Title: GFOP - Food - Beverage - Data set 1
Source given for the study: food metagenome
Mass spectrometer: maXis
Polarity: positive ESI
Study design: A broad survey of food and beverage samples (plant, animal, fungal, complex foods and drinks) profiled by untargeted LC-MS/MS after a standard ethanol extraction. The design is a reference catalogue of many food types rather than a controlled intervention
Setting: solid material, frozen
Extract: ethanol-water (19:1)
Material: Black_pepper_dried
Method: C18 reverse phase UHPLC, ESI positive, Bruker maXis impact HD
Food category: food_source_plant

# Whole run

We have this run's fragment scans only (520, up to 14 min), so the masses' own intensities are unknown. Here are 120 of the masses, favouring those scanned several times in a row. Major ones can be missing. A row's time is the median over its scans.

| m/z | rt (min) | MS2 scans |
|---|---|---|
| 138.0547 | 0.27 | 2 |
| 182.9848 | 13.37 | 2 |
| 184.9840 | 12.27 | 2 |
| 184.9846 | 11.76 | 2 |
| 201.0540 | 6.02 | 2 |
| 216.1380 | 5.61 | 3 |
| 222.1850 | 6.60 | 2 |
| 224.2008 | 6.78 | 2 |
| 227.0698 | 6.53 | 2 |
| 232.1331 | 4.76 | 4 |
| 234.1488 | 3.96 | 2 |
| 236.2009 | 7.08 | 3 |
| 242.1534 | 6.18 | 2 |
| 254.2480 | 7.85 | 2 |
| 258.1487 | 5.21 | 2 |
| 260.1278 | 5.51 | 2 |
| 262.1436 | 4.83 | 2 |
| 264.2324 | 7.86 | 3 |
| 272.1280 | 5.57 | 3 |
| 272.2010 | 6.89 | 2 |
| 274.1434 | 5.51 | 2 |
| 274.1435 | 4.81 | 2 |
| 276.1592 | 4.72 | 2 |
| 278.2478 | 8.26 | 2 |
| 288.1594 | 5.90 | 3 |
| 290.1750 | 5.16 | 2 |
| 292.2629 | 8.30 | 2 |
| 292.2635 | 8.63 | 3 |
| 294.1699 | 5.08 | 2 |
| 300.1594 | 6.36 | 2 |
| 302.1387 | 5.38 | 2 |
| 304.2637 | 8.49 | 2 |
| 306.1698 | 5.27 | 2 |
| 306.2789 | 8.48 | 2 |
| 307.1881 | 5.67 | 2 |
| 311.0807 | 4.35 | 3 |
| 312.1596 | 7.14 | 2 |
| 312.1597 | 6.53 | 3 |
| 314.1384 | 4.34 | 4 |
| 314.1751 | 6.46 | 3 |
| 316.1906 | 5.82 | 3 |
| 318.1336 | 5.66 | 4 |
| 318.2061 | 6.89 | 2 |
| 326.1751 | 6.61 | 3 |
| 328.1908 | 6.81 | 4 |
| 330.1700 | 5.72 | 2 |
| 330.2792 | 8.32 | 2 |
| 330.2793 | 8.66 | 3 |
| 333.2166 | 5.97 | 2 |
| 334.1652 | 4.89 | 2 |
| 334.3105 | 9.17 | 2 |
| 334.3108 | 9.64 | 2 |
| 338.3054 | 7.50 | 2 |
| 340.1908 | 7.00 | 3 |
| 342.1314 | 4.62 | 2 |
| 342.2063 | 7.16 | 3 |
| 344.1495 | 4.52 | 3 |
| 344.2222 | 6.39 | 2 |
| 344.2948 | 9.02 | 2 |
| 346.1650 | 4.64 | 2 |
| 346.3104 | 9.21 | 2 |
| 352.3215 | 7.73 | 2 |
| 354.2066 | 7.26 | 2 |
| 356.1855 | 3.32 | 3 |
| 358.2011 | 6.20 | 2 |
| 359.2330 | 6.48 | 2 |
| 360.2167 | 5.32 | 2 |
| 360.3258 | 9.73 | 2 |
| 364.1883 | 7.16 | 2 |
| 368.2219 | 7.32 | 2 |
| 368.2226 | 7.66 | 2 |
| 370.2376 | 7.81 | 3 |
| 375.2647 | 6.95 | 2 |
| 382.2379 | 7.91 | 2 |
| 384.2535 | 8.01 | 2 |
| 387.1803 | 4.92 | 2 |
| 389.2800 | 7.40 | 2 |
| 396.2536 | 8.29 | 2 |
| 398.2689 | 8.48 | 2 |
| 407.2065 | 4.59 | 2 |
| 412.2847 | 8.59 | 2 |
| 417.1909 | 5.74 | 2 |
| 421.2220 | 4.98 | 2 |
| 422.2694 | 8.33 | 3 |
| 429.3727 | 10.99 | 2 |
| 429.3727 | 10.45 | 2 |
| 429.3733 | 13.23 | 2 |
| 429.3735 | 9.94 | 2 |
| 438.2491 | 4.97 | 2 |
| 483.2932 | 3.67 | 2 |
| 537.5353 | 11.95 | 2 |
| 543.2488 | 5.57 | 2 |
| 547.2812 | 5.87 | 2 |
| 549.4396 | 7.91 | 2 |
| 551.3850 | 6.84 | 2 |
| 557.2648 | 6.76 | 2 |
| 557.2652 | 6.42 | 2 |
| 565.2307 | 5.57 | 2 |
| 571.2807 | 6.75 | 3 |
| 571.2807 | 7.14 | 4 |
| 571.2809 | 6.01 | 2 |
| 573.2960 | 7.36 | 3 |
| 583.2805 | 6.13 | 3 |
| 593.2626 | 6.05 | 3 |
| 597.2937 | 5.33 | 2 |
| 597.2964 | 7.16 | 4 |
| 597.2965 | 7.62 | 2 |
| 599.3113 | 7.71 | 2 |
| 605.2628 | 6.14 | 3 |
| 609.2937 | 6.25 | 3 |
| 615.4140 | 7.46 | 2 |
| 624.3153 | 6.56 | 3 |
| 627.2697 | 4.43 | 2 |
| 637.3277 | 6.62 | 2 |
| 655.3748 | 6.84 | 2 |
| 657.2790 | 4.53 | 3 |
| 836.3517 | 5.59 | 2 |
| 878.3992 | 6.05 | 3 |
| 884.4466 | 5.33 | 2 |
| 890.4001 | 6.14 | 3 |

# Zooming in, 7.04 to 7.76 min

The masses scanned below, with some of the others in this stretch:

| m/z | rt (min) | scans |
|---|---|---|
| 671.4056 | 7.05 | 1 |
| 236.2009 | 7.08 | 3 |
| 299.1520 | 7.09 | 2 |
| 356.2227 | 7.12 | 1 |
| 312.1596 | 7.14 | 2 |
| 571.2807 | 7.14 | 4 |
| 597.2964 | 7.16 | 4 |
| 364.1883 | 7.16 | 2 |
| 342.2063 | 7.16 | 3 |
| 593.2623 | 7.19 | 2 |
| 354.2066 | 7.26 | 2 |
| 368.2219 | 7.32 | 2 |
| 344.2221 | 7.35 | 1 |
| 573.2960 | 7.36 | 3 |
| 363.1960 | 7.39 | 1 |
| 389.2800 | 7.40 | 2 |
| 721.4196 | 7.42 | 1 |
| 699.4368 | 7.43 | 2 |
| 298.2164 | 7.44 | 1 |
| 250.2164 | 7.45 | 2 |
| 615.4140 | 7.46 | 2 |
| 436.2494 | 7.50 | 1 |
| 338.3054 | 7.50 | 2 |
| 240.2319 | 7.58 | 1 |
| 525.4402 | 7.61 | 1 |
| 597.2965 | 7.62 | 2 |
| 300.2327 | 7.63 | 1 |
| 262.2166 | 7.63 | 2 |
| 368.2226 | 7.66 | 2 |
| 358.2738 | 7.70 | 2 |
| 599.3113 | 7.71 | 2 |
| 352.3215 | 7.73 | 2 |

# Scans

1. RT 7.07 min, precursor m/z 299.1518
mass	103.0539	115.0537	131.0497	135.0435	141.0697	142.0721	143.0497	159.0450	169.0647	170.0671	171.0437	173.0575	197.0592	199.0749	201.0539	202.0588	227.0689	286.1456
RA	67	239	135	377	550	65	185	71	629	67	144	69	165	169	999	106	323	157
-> Ranked ion formulas (unconfirmed): C15H24ClN2O2+, score 0.09. By mass alone: 141.0697 C11H9+, 115.0537 C9H7+, 103.0539 C8H7+.

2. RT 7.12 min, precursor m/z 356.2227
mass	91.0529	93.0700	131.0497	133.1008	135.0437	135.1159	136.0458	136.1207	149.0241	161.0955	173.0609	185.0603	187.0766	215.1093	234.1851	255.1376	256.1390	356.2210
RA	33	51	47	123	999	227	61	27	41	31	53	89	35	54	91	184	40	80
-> Fragment formulas: 255.1376 C17H19O2+, 135.1159 C10H15+, 133.1008 C10H13+. Composition C22H30NO3+; not identified further.

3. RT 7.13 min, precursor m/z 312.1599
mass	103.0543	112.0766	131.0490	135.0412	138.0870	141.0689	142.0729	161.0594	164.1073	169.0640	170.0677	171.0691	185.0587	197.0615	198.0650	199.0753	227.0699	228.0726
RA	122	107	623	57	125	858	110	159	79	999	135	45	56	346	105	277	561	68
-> Fragments: 227.0699 C14H11O3+, 199.0753 C13H11O2+, 169.0640 C12H9O+, 161.0594 C10H9O2+, 141.0689 C11H9+, 131.0490 C9H7O+. Composition C19H22NO3+; not identified further.

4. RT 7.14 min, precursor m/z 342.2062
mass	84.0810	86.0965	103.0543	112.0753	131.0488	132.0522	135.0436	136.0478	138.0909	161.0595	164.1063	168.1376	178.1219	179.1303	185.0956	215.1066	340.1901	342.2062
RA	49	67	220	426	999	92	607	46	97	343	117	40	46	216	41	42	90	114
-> Composition C21H28NO3+; not identified further.

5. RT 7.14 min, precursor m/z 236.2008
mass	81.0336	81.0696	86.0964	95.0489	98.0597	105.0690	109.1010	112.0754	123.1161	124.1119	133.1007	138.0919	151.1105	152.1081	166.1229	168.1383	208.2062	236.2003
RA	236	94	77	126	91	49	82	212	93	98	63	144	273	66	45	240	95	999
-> Peaks explained: 168.1383 C10H18NO+, 151.1105 C10H15O+, 112.0754 C6H10NO+, 81.0336 C5H5O+. Composition C15H26NO+; not identified further.

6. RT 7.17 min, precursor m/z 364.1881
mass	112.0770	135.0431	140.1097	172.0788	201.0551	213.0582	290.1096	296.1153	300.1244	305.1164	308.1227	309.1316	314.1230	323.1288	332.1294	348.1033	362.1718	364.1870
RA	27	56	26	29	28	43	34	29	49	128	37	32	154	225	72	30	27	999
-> Composition C21H27NNaO3+; not identified further. This ion alone may not settle the call.

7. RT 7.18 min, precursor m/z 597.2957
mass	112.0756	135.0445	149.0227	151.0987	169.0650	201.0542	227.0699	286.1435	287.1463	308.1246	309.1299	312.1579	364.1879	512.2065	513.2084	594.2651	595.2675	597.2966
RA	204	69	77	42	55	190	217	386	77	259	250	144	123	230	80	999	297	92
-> Assigned product ions: 512.2065 C31H30NO6+, 312.1579 C19H22NO3+, 286.1435 C17H20NO3+, 227.0699 C14H11O3+, 201.0542 C12H9O3+, 112.0756 C6H10NO+. Likely formula C36H40N2O6 ([M+H]+, ion C36H41N2O6+). Class: Benzodioxoles.
Possible structures for C36H40N2O6 [M+H]+ (probability): O=C(C1C=CC(C=Cc2ccc3c(c2)OCO3)C(C=Cc2ccc3c(c2)OCO3)C1C(=O)N1CCCCC1)N1CCCCC1: 0.05 | Pipercyclobutanamide B, O=C(C=CC1C(C=CC=Cc2ccc3c(c2)OCO3)C(C(=O)N2CCCCC2)C1c1ccc2c(c1)OCO2)N1CCCCC1: 0.05 | O=C(C=CC1C(C=Cc2ccc3c(c2)OCO3)C(C=Cc2ccc3c(c2)OCO3)C1C(=O)N1CCCCC1)N1CCCCC1: 0.03 | something else: 0.87

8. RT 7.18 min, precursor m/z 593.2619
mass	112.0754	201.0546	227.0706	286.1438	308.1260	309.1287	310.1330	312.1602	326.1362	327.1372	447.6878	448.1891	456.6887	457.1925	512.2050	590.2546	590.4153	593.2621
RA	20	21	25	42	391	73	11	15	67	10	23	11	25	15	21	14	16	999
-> Peaks explained: 326.1362 C17H21NNaO4+, 308.1260 C17H19NNaO3+, 286.1438 C17H20NO3+. Composition C34H38N2NaO6+; not identified further.

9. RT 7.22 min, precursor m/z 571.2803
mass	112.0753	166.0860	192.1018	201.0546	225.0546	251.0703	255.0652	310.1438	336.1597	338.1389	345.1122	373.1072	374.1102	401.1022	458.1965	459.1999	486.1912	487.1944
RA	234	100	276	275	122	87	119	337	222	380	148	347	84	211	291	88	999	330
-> Fragment formulas: 486.1912 C29H28NO6+, 373.1072 C23H17O5+, 338.1389 C20H20NO4+. [M+H]+ of C34H38N2O6; a weak lead is O=C(C1C=CC(c2ccc3c(c2)OCO3)C(C=Cc2ccc3c(c2)OCO3)C1C(=O)N1CCCCC1)N1CCCCC1 or something close to it.
Possible structures for C34H38N2O6 [M+H]+ (probability): O=C(C1C=CC(c2ccc3c(c2)OCO3)C(C=Cc2ccc3c(c2)OCO3)C1C(=O)N1CCCCC1)N1CCCCC1: 0.29 | O=C(C1C=CC(c2ccc3c(c2)OCO3)C(C(=O)N2CCCCC2)C1C=Cc1ccc2c(c1)OCO2)N1CCCCC1: 0.13 | Pipercyclobutanamide A(rel), O=C(C=CC1C(C=Cc2ccc3c(c2)OCO3)C(C(=O)N2CCCCC2)C1c1ccc2c(c1)OCO2)N1CCCCC1: 0.05 | O=C(C=CC1C(c2ccc3c(c2)OCO3)C=CC(C(=O)N2CCCCC2)C1c1ccc2c(c1)OCO2)N1CCCCC1: 0.05 | O=C(C1C(C=Cc2ccc3c(c2)OCO3)C(C=Cc2ccc3c(c2)OCO3)C1C(=O)N1CCCCC1)N1CCCCC1: 0.03 | something else: 0.45

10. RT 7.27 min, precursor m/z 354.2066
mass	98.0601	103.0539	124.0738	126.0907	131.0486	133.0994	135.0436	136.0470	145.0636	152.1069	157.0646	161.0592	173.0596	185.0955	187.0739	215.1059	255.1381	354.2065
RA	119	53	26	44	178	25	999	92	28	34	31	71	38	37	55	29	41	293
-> Assigned product ions: 255.1381 C17H19O2+, 161.0592 C10H9O2+, 131.0486 C9H7O+, 126.0907 C7H12NO+, 103.0539 C8H7+, 98.0601 C5H8NO+. Composition C22H28NO3+; not identified further. Class: Benzodioxoles.

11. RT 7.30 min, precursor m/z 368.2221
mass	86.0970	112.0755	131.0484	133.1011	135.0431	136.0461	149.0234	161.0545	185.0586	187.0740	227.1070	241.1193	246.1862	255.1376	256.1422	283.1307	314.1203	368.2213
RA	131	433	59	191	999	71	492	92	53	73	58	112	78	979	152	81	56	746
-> Assigned product ions: 255.1376 C17H19O2+, 149.0234 C8H5O3+. Composition C23H30NO3+; not identified further.

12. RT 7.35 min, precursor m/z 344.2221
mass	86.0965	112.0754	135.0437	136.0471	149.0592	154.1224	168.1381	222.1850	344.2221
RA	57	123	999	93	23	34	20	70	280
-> Level 2: Piperolein B | C21H29NO3 | [M+H]+ | c1(C=CCCCCCCC(=O)N2CCCCC2)ccc2c(c1)OCO2

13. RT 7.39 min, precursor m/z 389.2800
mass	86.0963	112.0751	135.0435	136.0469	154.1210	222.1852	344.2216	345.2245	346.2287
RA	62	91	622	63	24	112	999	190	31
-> Assigned product ions: 344.2216 C21H30NO3+, 222.1852 C14H24NO+. Likely formula C23H33NO3 ([M+NH4]+, ion C23H37N2O3+).
Possible structures for C23H33NO3 [M+NH4]+ (probability): 11-(1,3-benzodioxol-5-yl)-1-piperidin-1-ylundec-10-en-1-one, O=C(CCCCCCCCC=Cc1ccc2c(c1)OCO2)N1CCCCC1 (in silico): 0.21 | something else: 0.79

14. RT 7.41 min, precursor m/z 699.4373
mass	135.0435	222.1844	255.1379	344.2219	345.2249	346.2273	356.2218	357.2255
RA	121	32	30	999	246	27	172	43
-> Ranked ion formulas (unconfirmed): C43H59N2O6+, score 0.12.

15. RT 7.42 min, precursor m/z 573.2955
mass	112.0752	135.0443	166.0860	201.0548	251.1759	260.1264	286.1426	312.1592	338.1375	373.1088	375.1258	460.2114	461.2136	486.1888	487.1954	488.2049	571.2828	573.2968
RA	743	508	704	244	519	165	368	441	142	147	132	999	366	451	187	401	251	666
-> Assigned product ions: 460.2114 C28H30NO5+, 166.0860 C9H12NO2+, 112.0752 C6H10NO+. Likely formula C34H40N2O6 ([M+H]+, ion C34H41N2O6+).
Possible structures for C34H40N2O6 [M+H]+ (probability): O=C(C1C=CC(c2ccc3c(c2)OCO3)C(C(=O)N2CCCCC2)C1CCc1ccc2c(c1)OCO2)N1CCCCC1: 0.05 | O=C(C1C(C=Cc2ccc3c(c2)OCO3)C(CCc2ccc3c(c2)OCO3)C1C(=O)N1CCCCC1)N1CCCCC1 (in silico): 0.04 | O=C(C=CC1C(CCc2ccc3c(c2)OCO3)C(C(=O)N2CCCCC2)C1c1ccc2c(c1)OCO2)N1CCCCC1: 0.03 | something else: 0.88

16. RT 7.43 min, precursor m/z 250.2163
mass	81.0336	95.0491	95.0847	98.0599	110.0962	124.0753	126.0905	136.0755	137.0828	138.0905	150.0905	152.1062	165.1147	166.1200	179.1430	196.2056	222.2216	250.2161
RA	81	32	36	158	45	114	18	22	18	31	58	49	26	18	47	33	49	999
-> Assigned product ions: 124.0753 C7H10NO+, 98.0599 C5H8NO+, 81.0336 C5H5O+. Tentatively the lipid FA 12:2 amide of pyrrolidine (C16H27NO, [M+H]+).

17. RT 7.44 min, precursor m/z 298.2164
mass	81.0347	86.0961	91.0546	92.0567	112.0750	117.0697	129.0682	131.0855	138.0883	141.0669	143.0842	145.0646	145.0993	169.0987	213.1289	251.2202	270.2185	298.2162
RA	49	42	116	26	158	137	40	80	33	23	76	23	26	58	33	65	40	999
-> Ranked ion formulas (unconfirmed): C20H28NO+, score 0.72. The first would be C20H27NO as [M+H]+. Assuming C20H28NO+: peaks explained: 117.0697 C9H9+, 112.0750 C6H10NO+.

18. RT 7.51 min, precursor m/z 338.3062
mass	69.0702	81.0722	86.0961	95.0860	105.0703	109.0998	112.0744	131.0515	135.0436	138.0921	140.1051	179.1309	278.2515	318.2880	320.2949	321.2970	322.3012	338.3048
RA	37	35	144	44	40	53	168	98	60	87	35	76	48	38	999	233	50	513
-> Ranked ion formulas (unconfirmed): C21H40NO2+, score 0.82. The first would be C21H39NO2 as [M+H]+. Assuming C21H40NO2+: fragment formulas: 320.2949 C21H38NO+, 95.0860 C7H11+, 86.0961 C5H12N+. Mass differences fit H2O to 320.2949.

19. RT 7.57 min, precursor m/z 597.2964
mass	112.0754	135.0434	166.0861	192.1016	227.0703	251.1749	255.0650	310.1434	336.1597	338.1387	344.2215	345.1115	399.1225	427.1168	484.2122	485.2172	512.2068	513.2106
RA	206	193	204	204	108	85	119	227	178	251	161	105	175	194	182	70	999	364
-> Assigned product ions: 512.2068 C31H30NO6+, 338.1387 C20H20NO4+, 310.1434 C19H20NO3+. Likely formula C36H40N2O6 ([M+H]+, ion C36H41N2O6+).

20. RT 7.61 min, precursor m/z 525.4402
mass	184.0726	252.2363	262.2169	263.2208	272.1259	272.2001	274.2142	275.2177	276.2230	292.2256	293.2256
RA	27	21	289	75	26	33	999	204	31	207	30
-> Peaks explained: 274.2142 C16H29NNaO+, 262.2169 C17H28NO+. Composition C32H58N2NaO2+; not identified further.

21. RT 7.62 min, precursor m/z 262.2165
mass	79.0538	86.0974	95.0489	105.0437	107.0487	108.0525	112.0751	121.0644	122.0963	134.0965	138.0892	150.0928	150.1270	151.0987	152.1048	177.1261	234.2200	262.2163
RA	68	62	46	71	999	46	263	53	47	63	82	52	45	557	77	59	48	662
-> Assigned product ions: 112.0751 C6H10NO+, 107.0487 C7H7O+. Tentatively the lipid FA 12:3 amide of piperidine (C17H27NO, [M+H]+).

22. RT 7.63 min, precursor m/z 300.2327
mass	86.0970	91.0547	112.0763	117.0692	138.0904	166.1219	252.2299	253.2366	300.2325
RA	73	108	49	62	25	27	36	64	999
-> Peaks explained: 117.0692 C9H9+, 91.0547 C7H7+, 86.0970 C5H12N+. Likely formula C20H29NO ([M+H]+, ion C20H30NO+).
Possible structures for C20H29NO [M+H]+ (probability): 9-phenyl-1-piperidin-1-ylnon-8-en-1-one, O=C(CCCCCCC=Cc1ccccc1)N1CCCCC1: 0.27 | something else: 0.73

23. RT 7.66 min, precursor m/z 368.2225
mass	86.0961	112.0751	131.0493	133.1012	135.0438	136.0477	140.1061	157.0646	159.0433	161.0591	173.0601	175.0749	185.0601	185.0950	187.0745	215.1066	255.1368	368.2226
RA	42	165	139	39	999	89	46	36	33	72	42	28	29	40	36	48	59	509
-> Peaks explained: 255.1368 C17H19O2+, 215.1066 C14H15O2+, 161.0591 C10H9O2+, 140.1061 C8H14NO+, 131.0493 C9H7O+, 112.0751 C6H10NO+. Composition C23H30NO3+; not identified further.

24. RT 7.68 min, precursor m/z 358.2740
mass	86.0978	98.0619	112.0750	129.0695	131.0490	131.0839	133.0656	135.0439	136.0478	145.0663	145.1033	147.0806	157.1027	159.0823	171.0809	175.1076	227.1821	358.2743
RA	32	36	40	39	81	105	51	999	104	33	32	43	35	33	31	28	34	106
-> Fragment formulas: 147.0806 C10H11O+, 131.0490 C9H7O+. Best ion formula, uncertain: C23H36NO2+.

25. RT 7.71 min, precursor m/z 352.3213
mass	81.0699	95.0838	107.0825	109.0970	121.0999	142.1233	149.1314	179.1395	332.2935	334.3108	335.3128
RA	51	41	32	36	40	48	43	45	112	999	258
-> Fragment formulas: 334.3108 C22H40NO+, 149.1314 C11H17+, 142.1233 C8H16NO+, 81.0699 C6H9+. Composition C22H42NO2+; not identified further.

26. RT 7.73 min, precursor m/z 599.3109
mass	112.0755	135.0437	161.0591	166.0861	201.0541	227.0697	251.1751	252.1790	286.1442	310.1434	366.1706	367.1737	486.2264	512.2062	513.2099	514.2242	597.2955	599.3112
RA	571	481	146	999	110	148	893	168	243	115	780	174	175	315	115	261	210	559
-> Fragment formulas: 251.1751 C14H23N2O2+, 166.0861 C9H12NO2+. Likely formula C36H42N2O6 ([M+H]+, ion C36H43N2O6+).
Possible structures for C36H42N2O6 [M+H]+ (probability): O=C(C1C(C=Cc2ccc3c(c2)OCO3)C(CCC=Cc2ccc3c(c2)OCO3)C1C(=O)N1CCCCC1)N1CCCCC1 (in silico): 0.11 | O=C(C1C=CC(c2ccc3c(c2)OCO3)C(CCC=Cc2ccc3c(c2)OCO3)C1C(=O)N1CCCCC1)N1CCCCC1 (in silico): 0.04 | something else: 0.85

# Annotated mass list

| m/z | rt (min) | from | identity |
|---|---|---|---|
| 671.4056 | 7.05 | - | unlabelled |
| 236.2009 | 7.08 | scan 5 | C15H26NO+ |
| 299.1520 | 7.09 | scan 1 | unlabelled |
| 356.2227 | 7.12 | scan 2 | C22H30NO3+ |
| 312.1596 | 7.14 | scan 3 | C19H22NO3+ |
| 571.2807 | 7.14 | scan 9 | tentatively O=C(C1C=CC(c2ccc3c(c2)OCO3)C(C=Cc2ccc3c(c2)OCO3)C1C(=O)N1CCCCC1)N1CCCCC1 or an isomer, C34H38N2O6 [M+H]+ |
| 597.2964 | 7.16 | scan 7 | probably C36H40N2O6 [M+H]+ |
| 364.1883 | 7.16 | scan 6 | probably C21H27NNaO3+ |
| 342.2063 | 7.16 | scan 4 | C21H28NO3+ |
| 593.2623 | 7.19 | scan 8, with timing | probably [M+Na]+ of the molecule that gives 571.2807 (C34H38N2O6) |
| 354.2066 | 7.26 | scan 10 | C22H28NO3+ |
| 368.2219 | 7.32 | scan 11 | C23H30NO3+ |
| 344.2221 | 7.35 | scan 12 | putatively Piperolein B, C21H29NO3 [M+H]+ |
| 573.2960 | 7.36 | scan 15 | probably C34H40N2O6 [M+H]+ |
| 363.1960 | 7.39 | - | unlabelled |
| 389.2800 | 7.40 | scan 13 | probably C23H33NO3 [M+NH4]+ |
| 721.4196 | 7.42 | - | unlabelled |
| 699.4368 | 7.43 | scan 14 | unlabelled |
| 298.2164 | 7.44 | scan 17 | unlabelled |
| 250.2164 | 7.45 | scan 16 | tentatively FA 12:2 amide of pyrrolidine, C16H27NO [M+H]+ |
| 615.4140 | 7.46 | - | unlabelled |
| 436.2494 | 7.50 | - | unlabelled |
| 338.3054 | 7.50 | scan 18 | unlabelled |
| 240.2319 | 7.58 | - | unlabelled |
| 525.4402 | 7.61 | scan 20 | C32H58N2NaO2+ |
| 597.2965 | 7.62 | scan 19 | probably C36H40N2O6 [M+H]+ |
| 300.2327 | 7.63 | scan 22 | probably C20H29NO [M+H]+ |
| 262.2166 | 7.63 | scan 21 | tentatively FA 12:3 amide of piperidine, C17H27NO [M+H]+ |
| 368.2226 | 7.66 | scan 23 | C23H30NO3+ |
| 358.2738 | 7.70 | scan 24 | tentatively C23H36NO2+ |
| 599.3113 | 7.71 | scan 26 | probably C36H42N2O6 [M+H]+ |
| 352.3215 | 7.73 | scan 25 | C22H42NO2+ |

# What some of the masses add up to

- At 7.14 min, 2 masses probably come from one molecule, tentatively O=C(C1C=CC(c2ccc3c(c2)OCO3)C(C=Cc2ccc3c(c2)OCO3)C1C(=O)N1CCCCC1)N1CCCCC1 or an isomer (C34H38N2O6): 571.2807 [M+H]+ and 593.2623 [M+Na]+.